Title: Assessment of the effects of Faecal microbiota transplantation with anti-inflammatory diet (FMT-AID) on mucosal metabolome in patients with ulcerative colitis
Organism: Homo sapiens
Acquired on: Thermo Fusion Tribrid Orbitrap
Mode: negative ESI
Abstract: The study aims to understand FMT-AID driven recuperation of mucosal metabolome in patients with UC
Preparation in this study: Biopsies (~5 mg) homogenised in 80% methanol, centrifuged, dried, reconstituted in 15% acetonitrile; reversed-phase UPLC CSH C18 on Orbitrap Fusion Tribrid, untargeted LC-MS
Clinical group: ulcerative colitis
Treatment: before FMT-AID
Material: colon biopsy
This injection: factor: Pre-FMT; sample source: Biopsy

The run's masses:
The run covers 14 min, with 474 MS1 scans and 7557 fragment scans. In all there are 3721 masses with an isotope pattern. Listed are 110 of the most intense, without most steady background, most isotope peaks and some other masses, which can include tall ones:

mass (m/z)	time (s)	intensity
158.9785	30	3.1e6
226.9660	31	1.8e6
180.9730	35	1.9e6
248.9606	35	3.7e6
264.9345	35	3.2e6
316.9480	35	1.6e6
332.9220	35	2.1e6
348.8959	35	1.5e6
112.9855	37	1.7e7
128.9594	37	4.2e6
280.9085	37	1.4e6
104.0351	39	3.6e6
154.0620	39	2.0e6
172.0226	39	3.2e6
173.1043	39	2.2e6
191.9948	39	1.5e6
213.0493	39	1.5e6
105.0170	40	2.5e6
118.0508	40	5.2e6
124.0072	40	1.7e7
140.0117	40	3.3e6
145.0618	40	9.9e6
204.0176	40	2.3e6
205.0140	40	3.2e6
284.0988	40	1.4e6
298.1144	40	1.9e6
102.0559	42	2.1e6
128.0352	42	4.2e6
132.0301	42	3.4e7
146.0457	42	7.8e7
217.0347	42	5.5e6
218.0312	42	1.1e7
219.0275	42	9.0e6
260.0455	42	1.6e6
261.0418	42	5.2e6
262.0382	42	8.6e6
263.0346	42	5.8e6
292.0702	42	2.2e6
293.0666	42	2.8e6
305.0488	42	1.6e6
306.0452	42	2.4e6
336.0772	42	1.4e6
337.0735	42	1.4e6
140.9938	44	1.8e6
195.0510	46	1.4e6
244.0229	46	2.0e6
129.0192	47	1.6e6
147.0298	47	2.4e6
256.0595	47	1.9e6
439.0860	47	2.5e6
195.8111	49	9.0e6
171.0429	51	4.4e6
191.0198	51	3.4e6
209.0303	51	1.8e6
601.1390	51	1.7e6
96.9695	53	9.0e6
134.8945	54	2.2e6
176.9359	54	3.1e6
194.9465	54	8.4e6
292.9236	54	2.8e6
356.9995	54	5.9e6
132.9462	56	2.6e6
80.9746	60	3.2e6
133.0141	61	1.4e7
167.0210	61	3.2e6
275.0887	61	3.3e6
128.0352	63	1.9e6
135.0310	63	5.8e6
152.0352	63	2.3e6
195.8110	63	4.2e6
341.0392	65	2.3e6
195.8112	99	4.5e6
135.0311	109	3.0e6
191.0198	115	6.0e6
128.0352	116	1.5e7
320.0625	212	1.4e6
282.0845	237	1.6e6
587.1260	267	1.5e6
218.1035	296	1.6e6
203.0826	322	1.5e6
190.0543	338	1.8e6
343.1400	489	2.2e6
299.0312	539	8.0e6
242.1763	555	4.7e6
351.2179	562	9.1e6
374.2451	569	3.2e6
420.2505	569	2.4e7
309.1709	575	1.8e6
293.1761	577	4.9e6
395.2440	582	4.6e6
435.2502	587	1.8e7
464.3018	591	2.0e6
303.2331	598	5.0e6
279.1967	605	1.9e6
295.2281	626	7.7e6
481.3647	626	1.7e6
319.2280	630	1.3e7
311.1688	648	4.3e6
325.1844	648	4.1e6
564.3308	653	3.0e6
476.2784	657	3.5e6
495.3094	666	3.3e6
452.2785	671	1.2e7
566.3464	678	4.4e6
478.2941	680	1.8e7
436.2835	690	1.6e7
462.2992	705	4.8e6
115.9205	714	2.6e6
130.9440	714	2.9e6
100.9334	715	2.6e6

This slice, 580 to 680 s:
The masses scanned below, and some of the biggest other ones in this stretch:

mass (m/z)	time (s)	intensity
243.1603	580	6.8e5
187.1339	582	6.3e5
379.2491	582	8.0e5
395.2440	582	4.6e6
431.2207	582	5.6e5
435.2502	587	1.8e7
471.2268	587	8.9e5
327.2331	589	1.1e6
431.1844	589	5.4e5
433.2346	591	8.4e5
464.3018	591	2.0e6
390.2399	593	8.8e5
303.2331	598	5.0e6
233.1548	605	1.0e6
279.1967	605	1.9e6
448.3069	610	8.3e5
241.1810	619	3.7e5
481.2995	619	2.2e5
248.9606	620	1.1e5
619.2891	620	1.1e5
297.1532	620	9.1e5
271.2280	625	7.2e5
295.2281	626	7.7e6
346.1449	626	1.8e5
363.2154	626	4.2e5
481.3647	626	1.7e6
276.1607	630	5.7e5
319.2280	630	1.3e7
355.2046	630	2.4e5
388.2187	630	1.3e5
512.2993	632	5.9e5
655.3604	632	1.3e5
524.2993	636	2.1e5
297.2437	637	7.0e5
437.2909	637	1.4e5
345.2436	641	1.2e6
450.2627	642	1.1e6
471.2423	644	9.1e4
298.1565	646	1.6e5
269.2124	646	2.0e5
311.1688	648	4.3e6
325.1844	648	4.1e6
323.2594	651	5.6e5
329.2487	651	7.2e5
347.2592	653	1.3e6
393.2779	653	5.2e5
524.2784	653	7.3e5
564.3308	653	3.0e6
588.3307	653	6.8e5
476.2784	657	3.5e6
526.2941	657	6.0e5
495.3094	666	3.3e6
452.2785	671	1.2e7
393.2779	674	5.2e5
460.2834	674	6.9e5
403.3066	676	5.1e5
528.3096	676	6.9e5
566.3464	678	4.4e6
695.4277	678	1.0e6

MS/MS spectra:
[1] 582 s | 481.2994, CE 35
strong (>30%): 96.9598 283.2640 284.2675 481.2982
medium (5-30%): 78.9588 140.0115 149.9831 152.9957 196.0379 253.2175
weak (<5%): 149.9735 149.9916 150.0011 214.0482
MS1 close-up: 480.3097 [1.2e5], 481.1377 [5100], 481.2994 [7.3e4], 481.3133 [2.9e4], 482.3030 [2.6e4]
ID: Tentative composition C27H45O5S-. The call may need more than this one scan.
Candidates for C27H46O5S [M-H]-, with the chance of each:
  larsucosterol, CC(CCCC(C)(C)O)C1CCC2C3CC=C4CC(OS(=O)(=O)O)CCC4(C)C3CCC12C 0.27
  hydroxycholesterol 3-sulfate, CC(C)C(O)CCC(C)C1CCC2C3CC=C4CC(OS(=O)(=O)O)CCC4(C)C3CCC12C 0.04
  CC(C)CCCC(C)C1CCC2C3CC4OC45CC(OS(=O)(=O)O)CCC5(C)C3CCC12C 0.03
  hydroxycholesterol 24-sulfate, CC(C)C(CCC(C)C1CCC2C3CC=C4CC(O)CCC4(C)C3CCC12C)OS(=O)(=O)O 0.03
  none of these 0.63

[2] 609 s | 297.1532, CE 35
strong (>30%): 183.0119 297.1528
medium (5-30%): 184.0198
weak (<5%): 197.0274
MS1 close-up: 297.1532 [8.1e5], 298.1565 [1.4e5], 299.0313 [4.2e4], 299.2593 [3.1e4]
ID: Assigned ions: 197.0274 C9H9O3S-, 183.0119 C8H7O3S-. Likely formula C16H26O3S ([M-H]-, ion C16H25O3S-). Class: Benzene and substituted derivatives.
Candidates for C16H26O3S [M-H]-, with the chance of each:
  4-decan-3-ylbenzenesulfonic acid, CCCCCCCC(CC)c1ccc(S(=O)(=O)O)cc1 0.19
  4-decan-2-ylbenzenesulfonic acid, CCCCCCCCC(C)c1ccc(S(=O)(=O)O)cc1 0.07
  4-decylbenzenesulfonic acid, CCCCCCCCCCc1ccc(S(=O)(=O)O)cc1 0.05
  4-decan-5-ylbenzenesulfonic acid, CCCCCC(CCCC)c1ccc(S(=O)(=O)O)cc1 0.04
  C10-LAS, CCCCCCC(CCC)c1ccc(S(=O)(=O)O)cc1 0.04
  none of these 0.61

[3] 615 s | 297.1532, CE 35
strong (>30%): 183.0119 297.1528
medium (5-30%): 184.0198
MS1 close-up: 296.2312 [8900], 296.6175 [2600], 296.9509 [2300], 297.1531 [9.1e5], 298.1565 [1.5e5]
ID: Likely formula C16H26O3S ([M-H]-, ion C16H25O3S-). Class: Benzene and substituted derivatives.
Candidates for C16H26O3S [M-H]-, with the chance of each:
  4-decan-3-ylbenzenesulfonic acid, CCCCCCCC(CC)c1ccc(S(=O)(=O)O)cc1 0.19
  4-decan-2-ylbenzenesulfonic acid, CCCCCCCCC(C)c1ccc(S(=O)(=O)O)cc1 0.07
  4-decylbenzenesulfonic acid, CCCCCCCCCCc1ccc(S(=O)(=O)O)cc1 0.05
  4-decan-5-ylbenzenesulfonic acid, CCCCCC(CCCC)c1ccc(S(=O)(=O)O)cc1 0.04
  C10-LAS, CCCCCCC(CCC)c1ccc(S(=O)(=O)O)cc1 0.04
  none of these 0.61

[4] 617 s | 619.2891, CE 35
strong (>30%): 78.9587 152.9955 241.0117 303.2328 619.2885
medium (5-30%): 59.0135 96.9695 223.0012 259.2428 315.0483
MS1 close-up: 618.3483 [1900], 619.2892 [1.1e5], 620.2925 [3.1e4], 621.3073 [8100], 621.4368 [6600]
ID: Lipid: LPI 20:4 (C29H49O12P, [M-H]-).

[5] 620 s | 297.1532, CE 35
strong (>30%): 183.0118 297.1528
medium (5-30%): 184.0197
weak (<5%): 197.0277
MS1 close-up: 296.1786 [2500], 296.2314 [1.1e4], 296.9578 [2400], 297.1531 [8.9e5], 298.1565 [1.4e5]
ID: Peaks explained: 197.0277 C9H9O3S-, 183.0118 C8H7O3S-. Likely formula C16H26O3S ([M-H]-, ion C16H25O3S-). Class: Benzene and substituted derivatives.
Candidates for C16H26O3S [M-H]-, with the chance of each:
  4-decan-3-ylbenzenesulfonic acid, CCCCCCCC(CC)c1ccc(S(=O)(=O)O)cc1 0.19
  4-decan-2-ylbenzenesulfonic acid, CCCCCCCCC(C)c1ccc(S(=O)(=O)O)cc1 0.07
  4-decylbenzenesulfonic acid, CCCCCCCCCCc1ccc(S(=O)(=O)O)cc1 0.05
  4-decan-5-ylbenzenesulfonic acid, CCCCCC(CCCC)c1ccc(S(=O)(=O)O)cc1 0.04
  C10-LAS, CCCCCCC(CCC)c1ccc(S(=O)(=O)O)cc1 0.04
  none of these 0.61

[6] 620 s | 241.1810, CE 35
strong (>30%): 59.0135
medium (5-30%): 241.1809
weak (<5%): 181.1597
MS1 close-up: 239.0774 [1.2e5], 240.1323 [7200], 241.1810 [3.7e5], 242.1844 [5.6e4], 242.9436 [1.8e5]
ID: Likely formula C14H26O3 ([M-H]-, ion C14H25O3-).

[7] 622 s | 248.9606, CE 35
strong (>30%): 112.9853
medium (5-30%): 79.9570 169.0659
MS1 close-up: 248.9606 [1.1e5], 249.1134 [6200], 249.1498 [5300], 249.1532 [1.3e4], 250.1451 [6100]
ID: Reads as inorganic or metal-containing ion. This scan alone may not settle the call.

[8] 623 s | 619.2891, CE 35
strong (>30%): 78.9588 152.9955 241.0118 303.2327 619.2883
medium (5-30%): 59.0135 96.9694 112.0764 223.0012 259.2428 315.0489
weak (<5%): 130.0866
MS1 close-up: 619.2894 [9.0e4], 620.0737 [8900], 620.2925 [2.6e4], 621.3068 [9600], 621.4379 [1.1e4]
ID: Fragment formulas: 303.2327 C20H31O2-, 241.0118 C6H10O8P-, 152.9955 C3H6O5P-. Lipid: LPI 20:4 (C29H49O12P, [M-H]-). The chain is known only by its carbons and double bonds.

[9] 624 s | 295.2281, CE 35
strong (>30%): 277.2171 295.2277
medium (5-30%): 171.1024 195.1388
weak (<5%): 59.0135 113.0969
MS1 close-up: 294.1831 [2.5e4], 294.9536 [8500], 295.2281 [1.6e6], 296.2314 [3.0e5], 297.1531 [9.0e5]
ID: Assigned ions: 277.2171 C18H29O2-, 195.1388 C12H19O2-, 171.1024 C9H15O3-, 113.0969 C7H13O-. Composition C18H31O3-; not identified further. Class: Fatty Acyls.

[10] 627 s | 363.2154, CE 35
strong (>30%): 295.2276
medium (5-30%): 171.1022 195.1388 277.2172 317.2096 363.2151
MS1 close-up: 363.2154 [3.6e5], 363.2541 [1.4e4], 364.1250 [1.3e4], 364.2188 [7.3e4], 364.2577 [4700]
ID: Composition C19H32NaO5-; not identified further. Class: Fatty Acyls. Another ion of the same compound would help confirm this.

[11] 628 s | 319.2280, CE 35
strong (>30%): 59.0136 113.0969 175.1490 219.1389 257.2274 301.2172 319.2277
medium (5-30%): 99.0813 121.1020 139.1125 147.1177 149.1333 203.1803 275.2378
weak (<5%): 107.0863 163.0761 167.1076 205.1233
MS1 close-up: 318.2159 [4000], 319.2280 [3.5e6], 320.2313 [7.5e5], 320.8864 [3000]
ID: Neutral losses: H2O (water) to 301.2172. Marker ions: 59.0136 acetate or sugar cross-ring ion. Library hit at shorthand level: FA 20:4;O | C20H32O3 | [M-H]-. The places of the oxygens and of any double bond are not determined. Compound class: fatty acid.

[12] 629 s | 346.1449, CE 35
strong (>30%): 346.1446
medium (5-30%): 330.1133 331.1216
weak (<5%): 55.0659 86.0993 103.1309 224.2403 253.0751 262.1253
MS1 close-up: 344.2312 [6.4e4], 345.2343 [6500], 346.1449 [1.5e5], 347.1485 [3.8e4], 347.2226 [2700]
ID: Composition C22H20NO3-; not identified further.

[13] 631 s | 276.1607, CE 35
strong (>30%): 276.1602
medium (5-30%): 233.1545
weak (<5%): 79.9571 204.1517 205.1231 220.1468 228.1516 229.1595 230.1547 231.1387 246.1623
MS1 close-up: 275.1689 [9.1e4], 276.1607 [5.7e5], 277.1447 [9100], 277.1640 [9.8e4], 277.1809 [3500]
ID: Assigned product ions: 233.1545 C15H21O2-, 231.1387 C15H19O2-, 230.1547 C15H20NO-, 205.1231 C13H17O2-. Composition C16H22NO3-; not identified further. Class: Benzene and substituted derivatives.

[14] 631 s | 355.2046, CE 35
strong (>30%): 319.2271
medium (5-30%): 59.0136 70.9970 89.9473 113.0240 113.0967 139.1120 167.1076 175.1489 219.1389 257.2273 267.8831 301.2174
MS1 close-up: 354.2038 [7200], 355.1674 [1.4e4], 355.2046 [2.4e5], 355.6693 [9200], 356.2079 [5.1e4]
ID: Elutes with scan 11, and together they fit one molecule, C20H32O3, as [M-H]- there and [M+Cl]- here. Neutral losses: HCl to 319.2271. Peaks explained: 319.2271 C20H31O3-, 301.2174 C20H29O2-, 257.2273 C19H29-, 219.1389 C14H19O2-. Tentatively the lipid FA 20:4;O (C20H32O3, [M+Cl]-).

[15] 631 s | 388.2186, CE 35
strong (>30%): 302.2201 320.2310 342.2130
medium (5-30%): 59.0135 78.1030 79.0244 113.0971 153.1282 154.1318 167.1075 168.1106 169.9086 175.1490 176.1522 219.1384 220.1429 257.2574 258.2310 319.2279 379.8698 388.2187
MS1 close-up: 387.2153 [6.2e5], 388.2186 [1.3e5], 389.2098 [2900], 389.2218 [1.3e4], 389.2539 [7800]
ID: Neutral losses: CH2O2 to 342.2130.

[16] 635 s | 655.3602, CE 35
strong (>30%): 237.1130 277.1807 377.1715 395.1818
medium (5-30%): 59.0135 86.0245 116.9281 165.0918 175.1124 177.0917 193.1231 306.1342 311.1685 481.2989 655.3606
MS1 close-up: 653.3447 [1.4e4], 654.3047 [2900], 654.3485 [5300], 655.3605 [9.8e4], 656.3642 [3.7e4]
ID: Composition C36H51N2O9-; not identified further. Class: Carboxylic acids and derivatives.

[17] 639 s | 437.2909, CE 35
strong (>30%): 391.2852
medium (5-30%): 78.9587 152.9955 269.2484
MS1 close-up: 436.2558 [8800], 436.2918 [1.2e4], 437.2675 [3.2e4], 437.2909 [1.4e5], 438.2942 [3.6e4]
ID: Composition C25H41O6-; not identified further. Class: Steroids and steroid derivatives.

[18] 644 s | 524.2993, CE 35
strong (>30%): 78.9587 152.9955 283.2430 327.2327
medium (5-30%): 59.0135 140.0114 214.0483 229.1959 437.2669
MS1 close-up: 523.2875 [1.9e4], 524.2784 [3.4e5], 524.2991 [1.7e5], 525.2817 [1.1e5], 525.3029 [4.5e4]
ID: Composition C24H47NO9P-; not identified further. Class: Glycerophospholipids.

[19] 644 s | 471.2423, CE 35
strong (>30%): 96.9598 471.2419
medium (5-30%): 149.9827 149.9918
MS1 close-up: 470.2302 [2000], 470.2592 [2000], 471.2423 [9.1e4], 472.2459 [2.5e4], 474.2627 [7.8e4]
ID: Likely formula C24H40O7S ([M-H]-, ion C24H39O7S-). Class: Steroids and steroid derivatives. This scan alone may not settle the call.
Candidates for C24H40O7S [M-H]-, with the chance of each:
  3-Ketopetromyzonol sulfate, CC(CCCOS(=O)(=O)O)C1CCC2C3C(O)CC4CC(=O)CCC4(C)C3CC(O)C12C 0.13
  deoxycholic acid 12-sulfate, CC(CCC(=O)O)C1CCC2C3CCC4CC(O)CCC4(C)C3CC(OS(=O)(=O)O)C12C 0.04
  Chenodeoxycholic acid sulfate, CC(CCC(=O)O)C1CCC2C3C(OS(=O)(=O)O)CC4CC(O)CCC4(C)C3CCC12C 0.04
  Ursodeoxycholic acid 3-sulfate, CC(CCC(=O)O)C1CCC2C3C(O)CC4CC(OS(=O)(=O)O)CCC4(C)C3CCC12C 0.04
  deoxycholic acid sulfate, CC(CCC(=O)OS(=O)(=O)O)C1CCC2C3C(O)CC4CCCCC4(C)C3CC(O)C12C 0.03
  none of these 0.72

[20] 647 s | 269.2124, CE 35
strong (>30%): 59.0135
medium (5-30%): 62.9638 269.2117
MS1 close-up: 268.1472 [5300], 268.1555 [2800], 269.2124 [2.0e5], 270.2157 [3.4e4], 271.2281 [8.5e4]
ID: Composition C16H29O3-; not identified further.

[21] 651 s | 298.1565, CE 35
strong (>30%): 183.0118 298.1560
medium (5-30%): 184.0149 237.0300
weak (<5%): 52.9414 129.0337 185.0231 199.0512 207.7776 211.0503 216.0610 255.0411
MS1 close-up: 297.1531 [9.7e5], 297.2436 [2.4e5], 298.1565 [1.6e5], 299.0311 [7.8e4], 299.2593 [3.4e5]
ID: Composition C16H25O3S-; not identified further. What was isolated is the M+1 isotope of that ion.

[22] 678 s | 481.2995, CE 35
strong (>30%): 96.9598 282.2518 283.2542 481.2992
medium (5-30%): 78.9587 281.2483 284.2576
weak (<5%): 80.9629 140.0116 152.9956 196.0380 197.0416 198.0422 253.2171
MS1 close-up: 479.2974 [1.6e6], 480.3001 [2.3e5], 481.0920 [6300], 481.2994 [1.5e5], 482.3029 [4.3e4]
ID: Likely formula C27H46O5S ([M-H]-, ion C27H45O5S-).

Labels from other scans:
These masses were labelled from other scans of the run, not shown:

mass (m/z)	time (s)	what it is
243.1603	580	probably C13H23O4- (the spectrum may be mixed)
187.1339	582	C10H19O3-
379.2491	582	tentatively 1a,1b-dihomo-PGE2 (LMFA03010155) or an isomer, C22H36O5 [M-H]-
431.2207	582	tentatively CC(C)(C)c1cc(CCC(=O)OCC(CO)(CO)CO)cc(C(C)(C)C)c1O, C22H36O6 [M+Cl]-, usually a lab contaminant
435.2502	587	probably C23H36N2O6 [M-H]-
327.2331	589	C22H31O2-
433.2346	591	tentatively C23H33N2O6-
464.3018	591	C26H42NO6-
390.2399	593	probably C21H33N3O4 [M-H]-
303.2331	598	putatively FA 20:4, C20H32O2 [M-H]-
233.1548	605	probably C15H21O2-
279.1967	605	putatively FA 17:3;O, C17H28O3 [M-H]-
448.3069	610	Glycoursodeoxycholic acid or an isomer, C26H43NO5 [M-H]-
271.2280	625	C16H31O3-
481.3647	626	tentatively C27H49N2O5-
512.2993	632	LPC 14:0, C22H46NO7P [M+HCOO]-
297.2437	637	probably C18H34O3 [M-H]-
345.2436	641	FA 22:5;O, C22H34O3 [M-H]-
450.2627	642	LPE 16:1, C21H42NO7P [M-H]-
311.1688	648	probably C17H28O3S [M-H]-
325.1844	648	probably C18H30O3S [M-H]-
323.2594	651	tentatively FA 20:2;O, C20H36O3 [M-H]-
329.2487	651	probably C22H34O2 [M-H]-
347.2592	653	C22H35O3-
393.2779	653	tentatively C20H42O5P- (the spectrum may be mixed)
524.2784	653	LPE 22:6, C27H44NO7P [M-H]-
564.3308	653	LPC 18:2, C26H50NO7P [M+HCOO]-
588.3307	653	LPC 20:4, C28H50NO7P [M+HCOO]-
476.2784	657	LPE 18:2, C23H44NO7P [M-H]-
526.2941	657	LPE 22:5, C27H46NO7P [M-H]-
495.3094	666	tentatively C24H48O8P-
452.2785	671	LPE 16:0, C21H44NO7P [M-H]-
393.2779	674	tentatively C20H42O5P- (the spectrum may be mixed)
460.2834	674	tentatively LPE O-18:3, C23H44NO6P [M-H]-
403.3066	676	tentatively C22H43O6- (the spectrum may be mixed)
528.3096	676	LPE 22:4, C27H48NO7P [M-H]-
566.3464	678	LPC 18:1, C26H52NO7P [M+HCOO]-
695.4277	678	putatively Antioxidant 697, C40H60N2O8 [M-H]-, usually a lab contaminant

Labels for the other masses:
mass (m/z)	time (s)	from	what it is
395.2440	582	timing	probably [M-H]- of the molecule that gives 431.2207 (C22H36O6), usually a lab contaminant
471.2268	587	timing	probably [M+Cl]- of the molecule that gives 435.2502 (C23H36N2O6)
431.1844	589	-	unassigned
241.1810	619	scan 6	probably C14H26O3 [M-H]-
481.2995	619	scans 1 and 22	probably C27H46O5S [M-H]-
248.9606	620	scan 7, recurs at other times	probably an inorganic or metal-containing ion (perhaps background, or a peak's tail)
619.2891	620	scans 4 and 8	LPI 20:4, C29H49O12P [M-H]-
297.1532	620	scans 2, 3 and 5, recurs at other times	probably C16H26O3S [M-H]- (perhaps background, or a peak's tail)
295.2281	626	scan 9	C18H31O3-
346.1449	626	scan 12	C22H20NO3-
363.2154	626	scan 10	probably C19H32NaO5-
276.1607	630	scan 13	C16H22NO3-
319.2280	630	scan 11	putatively FA 20:4;O, C20H32O3 [M-H]-
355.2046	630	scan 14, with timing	probably [M+Cl]- of the molecule that gives 319.2280 (putatively FA 20:4;O)
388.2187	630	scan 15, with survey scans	probably an isotope peak of 387.2153
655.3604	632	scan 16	C36H51N2O9-
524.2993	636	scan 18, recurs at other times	C24H47NO9P- (perhaps background, or a peak's tail)
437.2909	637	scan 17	C25H41O6-
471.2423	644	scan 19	probably C24H40O7S [M-H]-
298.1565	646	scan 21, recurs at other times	perhaps an isotope peak of C16H25O3S- (perhaps background, or a peak's tail)
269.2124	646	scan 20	C16H29O3-

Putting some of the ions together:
- At 582 s, 2 masses probably come from one molecule, tentatively CC(C)(C)c1cc(CCC(=O)OCC(CO)(CO)CO)cc(C(C)(C)C)c1O (C22H36O6), usually a lab contaminant: 431.2207 [M+Cl]- and 395.2440 [M-H]-.
- At 587 s, 2 masses probably come from one molecule, C23H36N2O6: 435.2502 [M-H]- and 471.2268 [M+Cl]-.
- At 630 s, 2 masses probably come from one molecule, putatively FA 20:4;O (C20H32O3): 319.2280 [M-H]- and 355.2046 [M+Cl]-.